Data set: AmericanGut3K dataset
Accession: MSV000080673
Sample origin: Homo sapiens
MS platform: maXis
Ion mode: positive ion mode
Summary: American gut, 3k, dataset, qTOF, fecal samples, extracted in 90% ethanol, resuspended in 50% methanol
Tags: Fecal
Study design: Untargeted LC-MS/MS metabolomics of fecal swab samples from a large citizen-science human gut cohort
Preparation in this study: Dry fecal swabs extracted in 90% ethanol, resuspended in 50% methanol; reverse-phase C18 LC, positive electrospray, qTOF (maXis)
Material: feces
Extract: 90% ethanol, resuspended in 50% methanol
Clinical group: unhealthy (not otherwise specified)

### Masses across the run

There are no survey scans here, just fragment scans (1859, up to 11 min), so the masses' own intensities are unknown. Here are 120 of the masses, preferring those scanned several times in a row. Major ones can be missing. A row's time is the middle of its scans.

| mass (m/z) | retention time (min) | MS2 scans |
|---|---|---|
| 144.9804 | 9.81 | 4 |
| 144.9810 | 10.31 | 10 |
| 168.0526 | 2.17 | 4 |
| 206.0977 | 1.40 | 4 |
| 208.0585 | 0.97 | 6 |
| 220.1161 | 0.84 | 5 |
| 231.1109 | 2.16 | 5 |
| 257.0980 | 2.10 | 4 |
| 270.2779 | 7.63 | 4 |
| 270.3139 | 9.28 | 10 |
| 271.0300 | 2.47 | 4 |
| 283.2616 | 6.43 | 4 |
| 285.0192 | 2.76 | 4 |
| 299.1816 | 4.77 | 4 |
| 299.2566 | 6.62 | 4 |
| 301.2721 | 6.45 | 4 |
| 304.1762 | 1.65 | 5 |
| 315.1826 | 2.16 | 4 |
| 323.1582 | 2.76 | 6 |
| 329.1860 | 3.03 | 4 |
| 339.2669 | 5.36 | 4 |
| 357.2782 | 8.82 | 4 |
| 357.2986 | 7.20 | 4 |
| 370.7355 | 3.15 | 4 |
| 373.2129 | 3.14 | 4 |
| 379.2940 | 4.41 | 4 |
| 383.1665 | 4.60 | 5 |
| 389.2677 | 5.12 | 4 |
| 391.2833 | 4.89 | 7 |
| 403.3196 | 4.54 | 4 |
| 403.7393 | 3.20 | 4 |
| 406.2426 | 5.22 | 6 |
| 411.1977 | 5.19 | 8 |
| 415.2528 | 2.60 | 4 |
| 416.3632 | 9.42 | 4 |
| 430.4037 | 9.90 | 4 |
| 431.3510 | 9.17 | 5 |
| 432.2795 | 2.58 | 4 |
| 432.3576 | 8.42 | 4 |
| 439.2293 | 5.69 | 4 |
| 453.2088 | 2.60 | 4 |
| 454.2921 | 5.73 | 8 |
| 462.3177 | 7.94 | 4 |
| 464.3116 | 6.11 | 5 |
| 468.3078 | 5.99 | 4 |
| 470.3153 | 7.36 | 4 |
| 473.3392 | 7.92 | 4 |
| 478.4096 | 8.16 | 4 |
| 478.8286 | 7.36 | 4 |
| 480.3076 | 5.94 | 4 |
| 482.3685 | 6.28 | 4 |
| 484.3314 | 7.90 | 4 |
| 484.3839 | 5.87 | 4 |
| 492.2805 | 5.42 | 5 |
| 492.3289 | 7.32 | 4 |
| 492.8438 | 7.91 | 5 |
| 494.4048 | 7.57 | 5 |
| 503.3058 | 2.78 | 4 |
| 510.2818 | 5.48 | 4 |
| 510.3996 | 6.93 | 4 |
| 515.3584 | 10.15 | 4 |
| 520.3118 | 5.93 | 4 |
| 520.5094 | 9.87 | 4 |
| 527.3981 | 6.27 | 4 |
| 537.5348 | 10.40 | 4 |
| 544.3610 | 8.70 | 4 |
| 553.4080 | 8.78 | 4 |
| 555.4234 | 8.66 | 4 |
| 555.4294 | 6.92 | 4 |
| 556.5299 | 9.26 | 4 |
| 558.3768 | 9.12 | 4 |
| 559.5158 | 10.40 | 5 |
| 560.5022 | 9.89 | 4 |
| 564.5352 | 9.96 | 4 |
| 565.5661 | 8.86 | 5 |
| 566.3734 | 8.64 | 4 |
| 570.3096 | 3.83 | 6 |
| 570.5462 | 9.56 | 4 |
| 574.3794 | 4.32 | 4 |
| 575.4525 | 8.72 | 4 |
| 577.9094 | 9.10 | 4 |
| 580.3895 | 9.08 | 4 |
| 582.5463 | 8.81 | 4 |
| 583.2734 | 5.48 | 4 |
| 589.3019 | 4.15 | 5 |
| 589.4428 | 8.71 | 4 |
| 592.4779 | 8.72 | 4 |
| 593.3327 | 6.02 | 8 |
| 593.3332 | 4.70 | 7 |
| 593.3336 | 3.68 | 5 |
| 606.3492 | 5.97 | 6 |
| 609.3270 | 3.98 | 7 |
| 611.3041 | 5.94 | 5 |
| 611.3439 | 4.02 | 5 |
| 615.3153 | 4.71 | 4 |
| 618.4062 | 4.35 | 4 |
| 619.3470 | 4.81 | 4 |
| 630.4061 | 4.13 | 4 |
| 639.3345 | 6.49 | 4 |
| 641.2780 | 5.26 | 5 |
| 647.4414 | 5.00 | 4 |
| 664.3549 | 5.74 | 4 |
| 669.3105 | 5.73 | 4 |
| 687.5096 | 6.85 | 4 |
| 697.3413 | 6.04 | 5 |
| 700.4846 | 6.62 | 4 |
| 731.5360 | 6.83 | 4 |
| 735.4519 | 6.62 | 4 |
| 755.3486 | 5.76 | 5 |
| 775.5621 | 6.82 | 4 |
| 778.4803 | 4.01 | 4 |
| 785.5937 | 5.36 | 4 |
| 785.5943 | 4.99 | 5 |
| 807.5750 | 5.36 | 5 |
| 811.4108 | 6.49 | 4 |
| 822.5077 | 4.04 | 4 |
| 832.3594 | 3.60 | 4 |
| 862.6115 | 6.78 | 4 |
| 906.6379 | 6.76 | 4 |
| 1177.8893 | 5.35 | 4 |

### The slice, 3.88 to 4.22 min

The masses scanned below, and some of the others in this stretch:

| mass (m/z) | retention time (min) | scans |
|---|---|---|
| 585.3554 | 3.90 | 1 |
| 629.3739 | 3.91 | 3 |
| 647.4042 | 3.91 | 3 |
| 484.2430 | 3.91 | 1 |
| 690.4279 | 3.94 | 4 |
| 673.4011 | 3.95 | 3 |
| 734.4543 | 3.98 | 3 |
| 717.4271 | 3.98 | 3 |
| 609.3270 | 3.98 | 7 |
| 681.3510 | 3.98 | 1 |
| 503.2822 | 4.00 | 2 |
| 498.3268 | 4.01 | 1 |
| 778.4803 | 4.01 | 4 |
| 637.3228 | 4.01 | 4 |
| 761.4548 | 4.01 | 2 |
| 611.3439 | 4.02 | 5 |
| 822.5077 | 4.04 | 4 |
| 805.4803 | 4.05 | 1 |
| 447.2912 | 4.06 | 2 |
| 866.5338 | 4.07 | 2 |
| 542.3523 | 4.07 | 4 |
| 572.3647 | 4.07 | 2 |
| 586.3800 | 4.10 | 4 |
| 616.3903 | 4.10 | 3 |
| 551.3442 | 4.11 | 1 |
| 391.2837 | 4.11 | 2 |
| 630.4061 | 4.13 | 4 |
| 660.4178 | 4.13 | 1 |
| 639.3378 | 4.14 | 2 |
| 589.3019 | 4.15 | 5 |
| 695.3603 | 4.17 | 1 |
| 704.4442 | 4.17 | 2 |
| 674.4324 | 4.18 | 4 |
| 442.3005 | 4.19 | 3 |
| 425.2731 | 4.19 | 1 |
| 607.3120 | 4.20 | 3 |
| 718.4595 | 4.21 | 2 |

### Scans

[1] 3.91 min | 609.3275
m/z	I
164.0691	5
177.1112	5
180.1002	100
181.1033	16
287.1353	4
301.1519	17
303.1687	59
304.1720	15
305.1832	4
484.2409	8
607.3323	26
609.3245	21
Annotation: Ion C33H45N4O7+, likely [M+H]+ of C33H44N4O7; structure open. (p = 0.94).
Assigned peaks: 609.3245 = C33H45N4O7+ precursor; 305.1832 = C17H25N2O3+; 301.1519 = C17H21N2O3+; 287.1353 = C16H19N2O3+; 180.1002 = C10H14NO2+; 164.0691 = C9H10NO2+
Candidates for C33H44N4O7 [M+H]+, with the chance of each: CCC1=C(C)C(Cc2[nH]c(Cc3[nH]c(CC4NC(=O)C(C)=C4CCO)c(C)c3CCC(=O)O)c(CCC(=O)O)c2C)NC1=O: 0.12; CCC1C(=O)NC(Cc2[nH]c(Cc3[nH]c(C=C4NC(=O)C(C)C4CC)c(C)c3CCC(=O)O)c(CCC(=O)O)c2C)C1=CO: 0.03; none of these: 0.85

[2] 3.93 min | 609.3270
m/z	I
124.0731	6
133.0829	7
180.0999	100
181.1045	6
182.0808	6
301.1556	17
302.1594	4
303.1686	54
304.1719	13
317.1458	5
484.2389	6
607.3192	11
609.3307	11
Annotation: Ion C33H45N4O7+, likely [M+H]+ of C33H44N4O7; structure open. (p = 0.93).
Assigned peaks: 301.1556 = C22H21O+; 182.0808 = C9H12NO3+; 180.0999 = C10H14NO2+
Candidates for C33H44N4O7 [M+H]+, with the chance of each: CCC1=C(C)C(Cc2[nH]c(Cc3[nH]c(CC4NC(=O)C(C)=C4CCO)c(C)c3CCC(=O)O)c(CCC(=O)O)c2C)NC1=O: 0.12; CCC1C(=O)NC(Cc2[nH]c(Cc3[nH]c(C=C4NC(=O)C(C)C4CC)c(C)c3CCC(=O)O)c(CCC(=O)O)c2C)C1=CO: 0.03; none of these: 0.85

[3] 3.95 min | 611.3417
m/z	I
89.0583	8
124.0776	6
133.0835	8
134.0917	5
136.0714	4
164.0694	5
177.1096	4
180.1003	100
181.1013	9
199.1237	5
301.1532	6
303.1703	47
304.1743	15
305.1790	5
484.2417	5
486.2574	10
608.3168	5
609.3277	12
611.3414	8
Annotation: Ion C33H47N4O7+, likely [M+H]+ of C33H46N4O7; structure open. (p = 0.79).
Assigned peaks: 611.3414 = C33H47N4O7+ precursor; 180.1003 = C10H14NO2+; 164.0694 = C9H10NO2+; 136.0714 = C3H10N3O3+; 134.0917 = C4H12N3O2+

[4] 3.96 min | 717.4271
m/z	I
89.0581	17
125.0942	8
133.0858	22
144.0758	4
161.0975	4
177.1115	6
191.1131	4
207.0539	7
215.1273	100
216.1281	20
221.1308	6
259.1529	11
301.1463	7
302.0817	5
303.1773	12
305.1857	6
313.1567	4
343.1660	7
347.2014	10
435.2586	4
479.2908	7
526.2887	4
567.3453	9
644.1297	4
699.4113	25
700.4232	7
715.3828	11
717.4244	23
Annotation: Ion C33H65O16+, likely [M+H]+ of C33H64O16; structure open. (p = 0.93).
Assigned peaks: 717.4244 = C33H65O16+ precursor; 699.4113 = C33H63O15+ (H2O lost); 567.3453 = C31H51O9+; 435.2586 = C21H39O9+; 347.2014 = C17H31O7+; 343.1660 = C24H23O2+; 313.1567 = C23H21O+; 305.1857 = C22H25O+; 303.1773 = C15H27O6+; 301.1463 = C11H25O9+; 259.1529 = C13H23O5+; 221.1308 = C17H17+; 215.1273 = C11H19O4+; 177.1115 = C8H17O4+; 133.0858 = C6H13O3+; 125.0942 = C8H13O+; 89.0581 = C4H9O2+
Candidates for C33H64O16 [M+H]+, with the chance of each: O=C(O)CCCCCCCC(=O)OCCOCCOCCOCCOCCOCCOCCOCCOCCOCCOCCOCCO (in silico): 0.21; none of these: 0.79

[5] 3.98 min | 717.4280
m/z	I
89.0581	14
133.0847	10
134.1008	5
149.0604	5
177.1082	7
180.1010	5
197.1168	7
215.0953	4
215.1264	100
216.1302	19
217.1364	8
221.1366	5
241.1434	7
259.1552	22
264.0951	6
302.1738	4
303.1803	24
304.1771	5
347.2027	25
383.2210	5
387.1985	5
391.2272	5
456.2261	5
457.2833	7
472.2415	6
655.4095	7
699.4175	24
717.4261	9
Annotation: Ion C33H65O16+, likely [M+H]+ of C33H64O16; structure open. (p = 0.94).
Assigned peaks: 717.4261 = C33H65O16+ precursor; 391.2272 = C19H35O8+; 387.1985 = C19H31O8+; 347.2027 = C17H31O7+; 303.1803 = C15H27O6+; 241.1434 = C13H21O4+; 221.1366 = C10H21O5+; 215.1264 = C11H19O4+; 197.1168 = C11H17O3+; 133.0847 = C6H13O3+; 89.0581 = C4H9O2+
Candidates for C33H64O16 [M+H]+, with the chance of each: O=C(O)CCCCCCCC(=O)OCCOCCOCCOCCOCCOCCOCCOCCOCCOCCOCCOCCO (in silico): 0.21; none of these: 0.79

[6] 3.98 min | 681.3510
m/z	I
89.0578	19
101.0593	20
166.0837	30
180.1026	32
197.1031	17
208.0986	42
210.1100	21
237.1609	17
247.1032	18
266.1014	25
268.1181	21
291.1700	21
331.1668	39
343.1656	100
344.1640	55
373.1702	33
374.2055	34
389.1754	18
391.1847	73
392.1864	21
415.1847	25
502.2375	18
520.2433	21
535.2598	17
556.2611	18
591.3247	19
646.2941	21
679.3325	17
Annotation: Low-mass fragments fit 89.0578 C4H9O2+. Candidate ion formulas, none certain: C39H54O8P+ 0.11. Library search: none.

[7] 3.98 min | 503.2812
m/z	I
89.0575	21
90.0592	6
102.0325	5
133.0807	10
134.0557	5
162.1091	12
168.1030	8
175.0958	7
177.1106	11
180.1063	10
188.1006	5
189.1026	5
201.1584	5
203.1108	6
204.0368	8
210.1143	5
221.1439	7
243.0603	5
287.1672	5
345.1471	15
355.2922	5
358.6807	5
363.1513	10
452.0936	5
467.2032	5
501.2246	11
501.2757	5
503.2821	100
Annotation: Tentative composition C23H44NaO10+. This ion alone may not settle the call.

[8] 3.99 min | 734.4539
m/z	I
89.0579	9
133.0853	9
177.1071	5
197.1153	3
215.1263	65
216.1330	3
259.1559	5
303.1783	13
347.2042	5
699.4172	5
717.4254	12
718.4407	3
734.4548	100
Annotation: Comes out with scan 4, and the two masses fit one molecule, C33H64O16, as [M+H]+ there and [M+NH4]+ here. Going by this scan only: Precursor loses NH3 to 717.4254. Low-mass fragments fit 89.0579 C4H9O2+. No formula scored well. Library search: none.

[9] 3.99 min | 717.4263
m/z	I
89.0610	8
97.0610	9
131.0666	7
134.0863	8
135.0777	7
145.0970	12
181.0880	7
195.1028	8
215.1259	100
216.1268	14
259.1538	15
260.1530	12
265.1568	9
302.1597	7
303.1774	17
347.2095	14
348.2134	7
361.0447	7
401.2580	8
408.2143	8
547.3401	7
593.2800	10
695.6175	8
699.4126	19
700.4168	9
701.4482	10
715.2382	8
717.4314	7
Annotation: Composition C33H65O16+; not identified further. A better scan would help confirm this. (p = 0.97).
Assigned peaks: 699.4126 = C33H63O15+ (H2O lost); 303.1774 = C15H27O6+; 265.1568 = C19H21O+; 259.1538 = C13H23O5+; 215.1259 = C11H19O4+; 135.0777 = C9H11O+

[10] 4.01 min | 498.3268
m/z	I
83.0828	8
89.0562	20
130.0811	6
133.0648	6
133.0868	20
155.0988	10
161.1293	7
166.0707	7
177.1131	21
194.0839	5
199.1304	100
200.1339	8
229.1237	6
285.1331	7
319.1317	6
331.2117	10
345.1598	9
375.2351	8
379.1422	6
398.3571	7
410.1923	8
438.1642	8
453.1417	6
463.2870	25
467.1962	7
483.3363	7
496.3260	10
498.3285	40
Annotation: Tentative composition C23H48NO10+. A better scan would help confirm this. (p = 0.77).
Assigned peaks: 463.2870 = C23H43O9+ (H2O + NH3 lost); 199.1304 = C11H19O3+; 166.0707 = C5H12NO5+; 161.1293 = C12H17+; 133.0648 = C9H9O+

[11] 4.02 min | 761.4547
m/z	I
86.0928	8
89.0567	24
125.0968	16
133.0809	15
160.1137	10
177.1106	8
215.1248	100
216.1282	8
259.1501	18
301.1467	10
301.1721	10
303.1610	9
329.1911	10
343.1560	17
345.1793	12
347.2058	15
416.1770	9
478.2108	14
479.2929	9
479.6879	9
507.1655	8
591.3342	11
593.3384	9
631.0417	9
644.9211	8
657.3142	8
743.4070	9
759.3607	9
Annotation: Ion C35H69O17+, likely [M+H]+ of C35H68O17; structure open. A better scan would help confirm this. (p = 0.85).
Assigned peaks: 593.3384 = C25H53O15+; 347.2058 = C17H31O7+; 345.1793 = C24H25O2+; 343.1560 = C13H27O10+; 329.1911 = C17H29O6+; 301.1467 = C11H25O9+; 259.1501 = C13H23O5+; 215.1248 = C11H19O4+; 177.1106 = C8H17O4+
Candidates for C35H68O17 [M+H]+, with the chance of each: O=C(O)CCCCCCCC(=O)OCCOCCOCCOCCOCCOCCOCCOCCOCCOCCOCCOCCOCCO (in silico): 0.15; none of these: 0.85

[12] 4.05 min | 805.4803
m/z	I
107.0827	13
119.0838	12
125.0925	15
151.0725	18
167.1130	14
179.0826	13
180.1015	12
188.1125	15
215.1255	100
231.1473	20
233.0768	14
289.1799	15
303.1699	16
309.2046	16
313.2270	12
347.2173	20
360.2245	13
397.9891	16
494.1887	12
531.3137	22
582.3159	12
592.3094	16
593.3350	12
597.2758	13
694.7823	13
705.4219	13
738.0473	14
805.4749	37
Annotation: Tentative composition C48H69O10+. A better scan would help confirm this. (p = 0.63).
Assigned peaks: 805.4749 = C48H69O10+ precursor; 705.4219 = C43H61O8+; 531.3137 = C27H47O10+; 347.2173 = C21H31O4+; 309.2046 = C18H29O4+; 303.1699 = C22H23O+; 289.1799 = C18H25O3+; 233.0768 = C13H13O4+; 215.1255 = C11H19O4+; 179.0826 = C14H11+; 151.0725 = C9H11O2+; 119.0838 = C9H11+
Candidates for C24H34O5 [2M+H]+, with the chance of each: Dehydrocholic acid, CC(CCC(=O)O)C1CCC2C3C(=O)CC4CC(=O)CCC4(C)C3CC(=O)C12C: 0.26; CC(CCC(=O)O)C1CCC2C3CC(=O)C4CC(=O)CCC4(C)C3CC(=O)C12C: 0.06; none of these: 0.68

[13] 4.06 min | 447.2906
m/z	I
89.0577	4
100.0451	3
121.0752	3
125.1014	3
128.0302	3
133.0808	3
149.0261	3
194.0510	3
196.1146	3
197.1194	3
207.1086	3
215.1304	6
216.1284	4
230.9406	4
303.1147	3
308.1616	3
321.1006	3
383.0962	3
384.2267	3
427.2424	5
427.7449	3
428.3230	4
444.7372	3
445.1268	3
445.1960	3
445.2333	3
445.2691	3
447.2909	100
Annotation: Composition C21H44NaO8+; not identified further. This ion alone may not settle the call.

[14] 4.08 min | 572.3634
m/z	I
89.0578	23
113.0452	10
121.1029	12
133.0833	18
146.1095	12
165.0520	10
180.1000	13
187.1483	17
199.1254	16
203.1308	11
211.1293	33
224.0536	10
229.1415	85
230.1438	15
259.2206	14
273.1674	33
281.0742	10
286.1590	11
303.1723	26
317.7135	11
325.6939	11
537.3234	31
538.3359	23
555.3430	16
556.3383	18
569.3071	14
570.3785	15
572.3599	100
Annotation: Tentative composition C26H54NO12+. A better scan would help confirm this. (p = 0.76).
Assigned peaks: 572.3599 = C26H54NO12+ precursor; 537.3234 = C26H49O11+ (H2O + NH3 lost); 303.1723 = C22H23O+; 286.1590 = C21H20N+; 273.1674 = C14H25O5+; 229.1415 = C12H21O4+; 224.0536 = C10H10NO5+; 211.1293 = C12H19O3+; 187.1483 = C14H19+; 180.1000 = C10H14NO2+; 165.0520 = C9H9O3+; 133.0833 = C6H13O3+; 89.0578 = C4H9O2+

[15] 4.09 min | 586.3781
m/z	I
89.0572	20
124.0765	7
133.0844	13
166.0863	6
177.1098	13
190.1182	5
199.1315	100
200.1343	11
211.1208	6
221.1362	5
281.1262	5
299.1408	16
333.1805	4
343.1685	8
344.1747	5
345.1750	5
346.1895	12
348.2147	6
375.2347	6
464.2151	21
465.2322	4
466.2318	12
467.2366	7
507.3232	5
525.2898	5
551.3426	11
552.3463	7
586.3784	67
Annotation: Ion C27H56NO12+, likely [M+NH4]+ of C27H52O12; structure open. A better scan would help confirm this. (p = 0.75).
Assigned peaks: 586.3784 = C27H56NO12+ precursor; 551.3426 = C27H51O11+ (H2O + NH3 lost); 345.1750 = C13H29O10+; 299.1408 = C22H19O+; 221.1362 = C10H21O5+; 199.1315 = C11H19O3+; 177.1098 = C8H17O4+; 166.0863 = C9H12NO2+; 133.0844 = C6H13O3+; 89.0572 = C4H9O2+

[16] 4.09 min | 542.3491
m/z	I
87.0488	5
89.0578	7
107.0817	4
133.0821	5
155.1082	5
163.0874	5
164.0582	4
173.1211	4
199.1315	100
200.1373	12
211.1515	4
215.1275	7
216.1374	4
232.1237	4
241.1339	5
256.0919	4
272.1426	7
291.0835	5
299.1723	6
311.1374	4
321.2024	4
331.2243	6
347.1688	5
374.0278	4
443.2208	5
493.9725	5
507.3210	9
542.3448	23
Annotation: Tentative composition C25H52NO11+. A better scan would help confirm this. (p = 0.79).
Assigned peaks: 542.3448 = C25H52NO11+ precursor; 272.1426 = C20H18N+; 216.1374 = C14H18NO+; 215.1275 = C11H19O4+; 199.1315 = C11H19O3+; 89.0578 = C4H9O2+

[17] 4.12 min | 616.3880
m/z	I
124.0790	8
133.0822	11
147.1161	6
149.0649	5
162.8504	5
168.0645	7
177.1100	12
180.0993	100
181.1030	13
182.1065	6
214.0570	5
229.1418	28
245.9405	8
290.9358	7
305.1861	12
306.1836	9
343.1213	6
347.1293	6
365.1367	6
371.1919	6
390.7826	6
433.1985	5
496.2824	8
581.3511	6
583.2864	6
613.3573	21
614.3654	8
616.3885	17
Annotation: Tentative composition C28H58NO13+. A better scan would help confirm this. (p = 0.87).
Assigned peaks: 616.3885 = C28H58NO13+ precursor; 581.3511 = C28H53O12+ (H2O + NH3 lost); 343.1213 = C12H23O11+; 306.1836 = C21H24NO+; 305.1861 = C22H25O+; 229.1418 = C12H21O4+; 180.0993 = C10H14NO2+; 177.1100 = C8H17O4+; 168.0645 = C8H10NO3+; 147.1161 = C11H15+

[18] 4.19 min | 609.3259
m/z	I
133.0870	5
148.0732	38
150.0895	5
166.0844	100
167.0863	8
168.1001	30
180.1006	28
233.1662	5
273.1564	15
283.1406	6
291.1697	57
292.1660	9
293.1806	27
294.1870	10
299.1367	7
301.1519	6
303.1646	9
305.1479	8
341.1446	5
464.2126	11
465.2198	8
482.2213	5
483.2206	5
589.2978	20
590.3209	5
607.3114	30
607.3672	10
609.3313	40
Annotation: Ion C33H45N4O7+, likely [M+H]+ of C33H44N4O7; structure open. (p = 0.74).
Assigned peaks: 482.2213 = C26H32N3O6+; 465.2198 = C28H33O6+; 301.1519 = C17H21N2O3+; 299.1367 = C17H19N2O3+; 294.1870 = C13H28NO6+; 292.1660 = C20H22NO+; 283.1406 = C17H19N2O2+; 273.1564 = C16H21N2O2+; 180.1006 = C10H14NO2+; 168.1001 = C9H14NO2+; 166.0844 = C9H12NO2+; 150.0895 = C9H12NO+; 148.0732 = C9H10NO+
Candidates for C33H44N4O7 [M+H]+, with the chance of each: CCC1=C(C)C(Cc2[nH]c(Cc3[nH]c(CC4NC(=O)C(C)=C4CCO)c(C)c3CCC(=O)O)c(CCC(=O)O)c2C)NC1=O: 0.06; CCC1C(=O)NC(Cc2[nH]c(Cc3[nH]c(C=C4NC(=O)C(C)C4CC)c(C)c3CCC(=O)O)c(CCC(=O)O)c2C)C1=CO: 0.05; CCC1=C(C)C(O)(Cc2[nH]c(Cc3[nH]c(C=C4NC(=O)C(C)C4CC)c(C)c3CCC(=O)O)c(CCC(=O)O)c2C)NC1=O: 0.04; none of these: 0.85

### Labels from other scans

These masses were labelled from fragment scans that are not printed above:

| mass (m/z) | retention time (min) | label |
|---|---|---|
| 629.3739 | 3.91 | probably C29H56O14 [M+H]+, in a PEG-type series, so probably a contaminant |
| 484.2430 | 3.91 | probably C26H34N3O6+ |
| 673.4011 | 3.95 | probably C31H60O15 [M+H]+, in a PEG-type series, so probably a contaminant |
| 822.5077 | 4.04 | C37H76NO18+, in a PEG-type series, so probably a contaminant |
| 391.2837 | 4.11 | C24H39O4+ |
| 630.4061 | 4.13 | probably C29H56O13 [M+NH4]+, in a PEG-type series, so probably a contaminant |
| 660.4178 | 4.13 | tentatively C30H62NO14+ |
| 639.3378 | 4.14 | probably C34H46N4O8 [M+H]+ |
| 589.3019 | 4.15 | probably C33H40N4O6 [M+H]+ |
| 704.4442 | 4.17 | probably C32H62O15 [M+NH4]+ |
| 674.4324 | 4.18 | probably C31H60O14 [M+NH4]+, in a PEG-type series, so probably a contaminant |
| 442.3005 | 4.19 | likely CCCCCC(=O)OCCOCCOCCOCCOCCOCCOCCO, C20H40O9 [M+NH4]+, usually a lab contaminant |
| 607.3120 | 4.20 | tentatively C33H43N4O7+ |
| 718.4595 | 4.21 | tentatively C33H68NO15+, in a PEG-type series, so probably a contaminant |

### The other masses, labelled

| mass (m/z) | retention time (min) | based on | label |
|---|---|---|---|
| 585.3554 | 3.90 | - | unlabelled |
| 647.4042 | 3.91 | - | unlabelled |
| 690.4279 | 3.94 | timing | probably [M+NH4]+ of the molecule that gives 673.4011 (C31H60O15), in a PEG-type series, so probably a contaminant |
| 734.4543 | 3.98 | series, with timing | probably [M+NH4]+ of the molecule that gives 717.4271 (C33H64O16), in a PEG-type series, so probably a contaminant |
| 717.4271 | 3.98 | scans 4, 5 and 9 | probably C33H64O16 [M+H]+, in a PEG-type series, so probably a contaminant |
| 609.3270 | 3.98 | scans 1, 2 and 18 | probably C33H44N4O7 [M+H]+ |
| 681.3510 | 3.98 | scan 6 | unlabelled |
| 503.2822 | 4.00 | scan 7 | tentatively C23H44NaO10+ |
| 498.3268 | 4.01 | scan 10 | tentatively C23H48NO10+, in a PEG-type series, so probably a contaminant |
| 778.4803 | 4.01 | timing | probably [M+NH4]+ of the molecule that gives 761.4548 (C35H68O17), in a PEG-type series, so probably a contaminant |
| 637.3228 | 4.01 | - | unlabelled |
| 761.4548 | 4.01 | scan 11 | probably C35H68O17 [M+H]+, in a PEG-type series, so probably a contaminant |
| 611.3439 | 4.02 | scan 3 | probably C33H46N4O7 [M+H]+ |
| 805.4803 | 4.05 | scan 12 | tentatively C48H69O10+, in a PEG-type series, so probably a contaminant |
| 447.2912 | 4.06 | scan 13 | probably C21H44NaO8+ |
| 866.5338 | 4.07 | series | likely a PEG-type polymer or detergent, in a series 44.026 Da apart in neutral mass |
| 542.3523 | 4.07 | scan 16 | tentatively C25H52NO11+, in a PEG-type series, so probably a contaminant |
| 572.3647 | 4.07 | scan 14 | tentatively C26H54NO12+ |
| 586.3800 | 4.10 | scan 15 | probably C27H52O12 [M+NH4]+, in a PEG-type series, so probably a contaminant |
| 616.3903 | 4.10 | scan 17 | tentatively C28H58NO13+ |
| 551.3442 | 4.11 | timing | probably [M+H-H2O]+ of the molecule that gives 586.3800 (C27H52O12), in a PEG-type series, so probably a contaminant |
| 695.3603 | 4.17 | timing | probably [M+K]+ of the molecule that gives 674.4324 (C31H60O14), in a PEG-type series, so probably a contaminant |
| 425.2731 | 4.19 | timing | probably [M+H]+ of the molecule that gives 442.3005 (likely CCCCCC(=O)OCCOCCOCCOCCOCCOCCOCCO), usually a lab contaminant |

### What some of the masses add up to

- At 3.95 min, 2 masses probably come from one molecule, C31H60O15, in a PEG-type series, so probably a contaminant: 673.4011 [M+H]+ and 690.4279 [M+NH4]+.
- At 3.98 min, 2 masses probably come from one molecule, C33H64O16, in a PEG-type series, so probably a contaminant: 717.4271 [M+H]+ and 734.4543 [M+NH4]+.
- At 4.01 min, 2 masses probably come from one molecule, C35H68O17, in a PEG-type series, so probably a contaminant: 761.4548 [M+H]+ and 778.4803 [M+NH4]+.
- At 4.10 min, 2 masses probably come from one molecule, C27H52O12, in a PEG-type series, so probably a contaminant: 586.3800 [M+NH4]+ and 551.3442 [M+H-H2O]+.
- At 4.18 min, 2 masses probably come from one molecule, C31H60O14, in a PEG-type series, so probably a contaminant: 674.4324 [M+NH4]+ and 695.3603 [M+K]+.
- At 4.19 min, 2 masses probably come from one molecule, likely CCCCCC(=O)OCCOCCOCCOCCOCCOCCOCCO (C20H40O9), usually a lab contaminant: 442.3005 [M+NH4]+ and 425.2731 [M+H]+.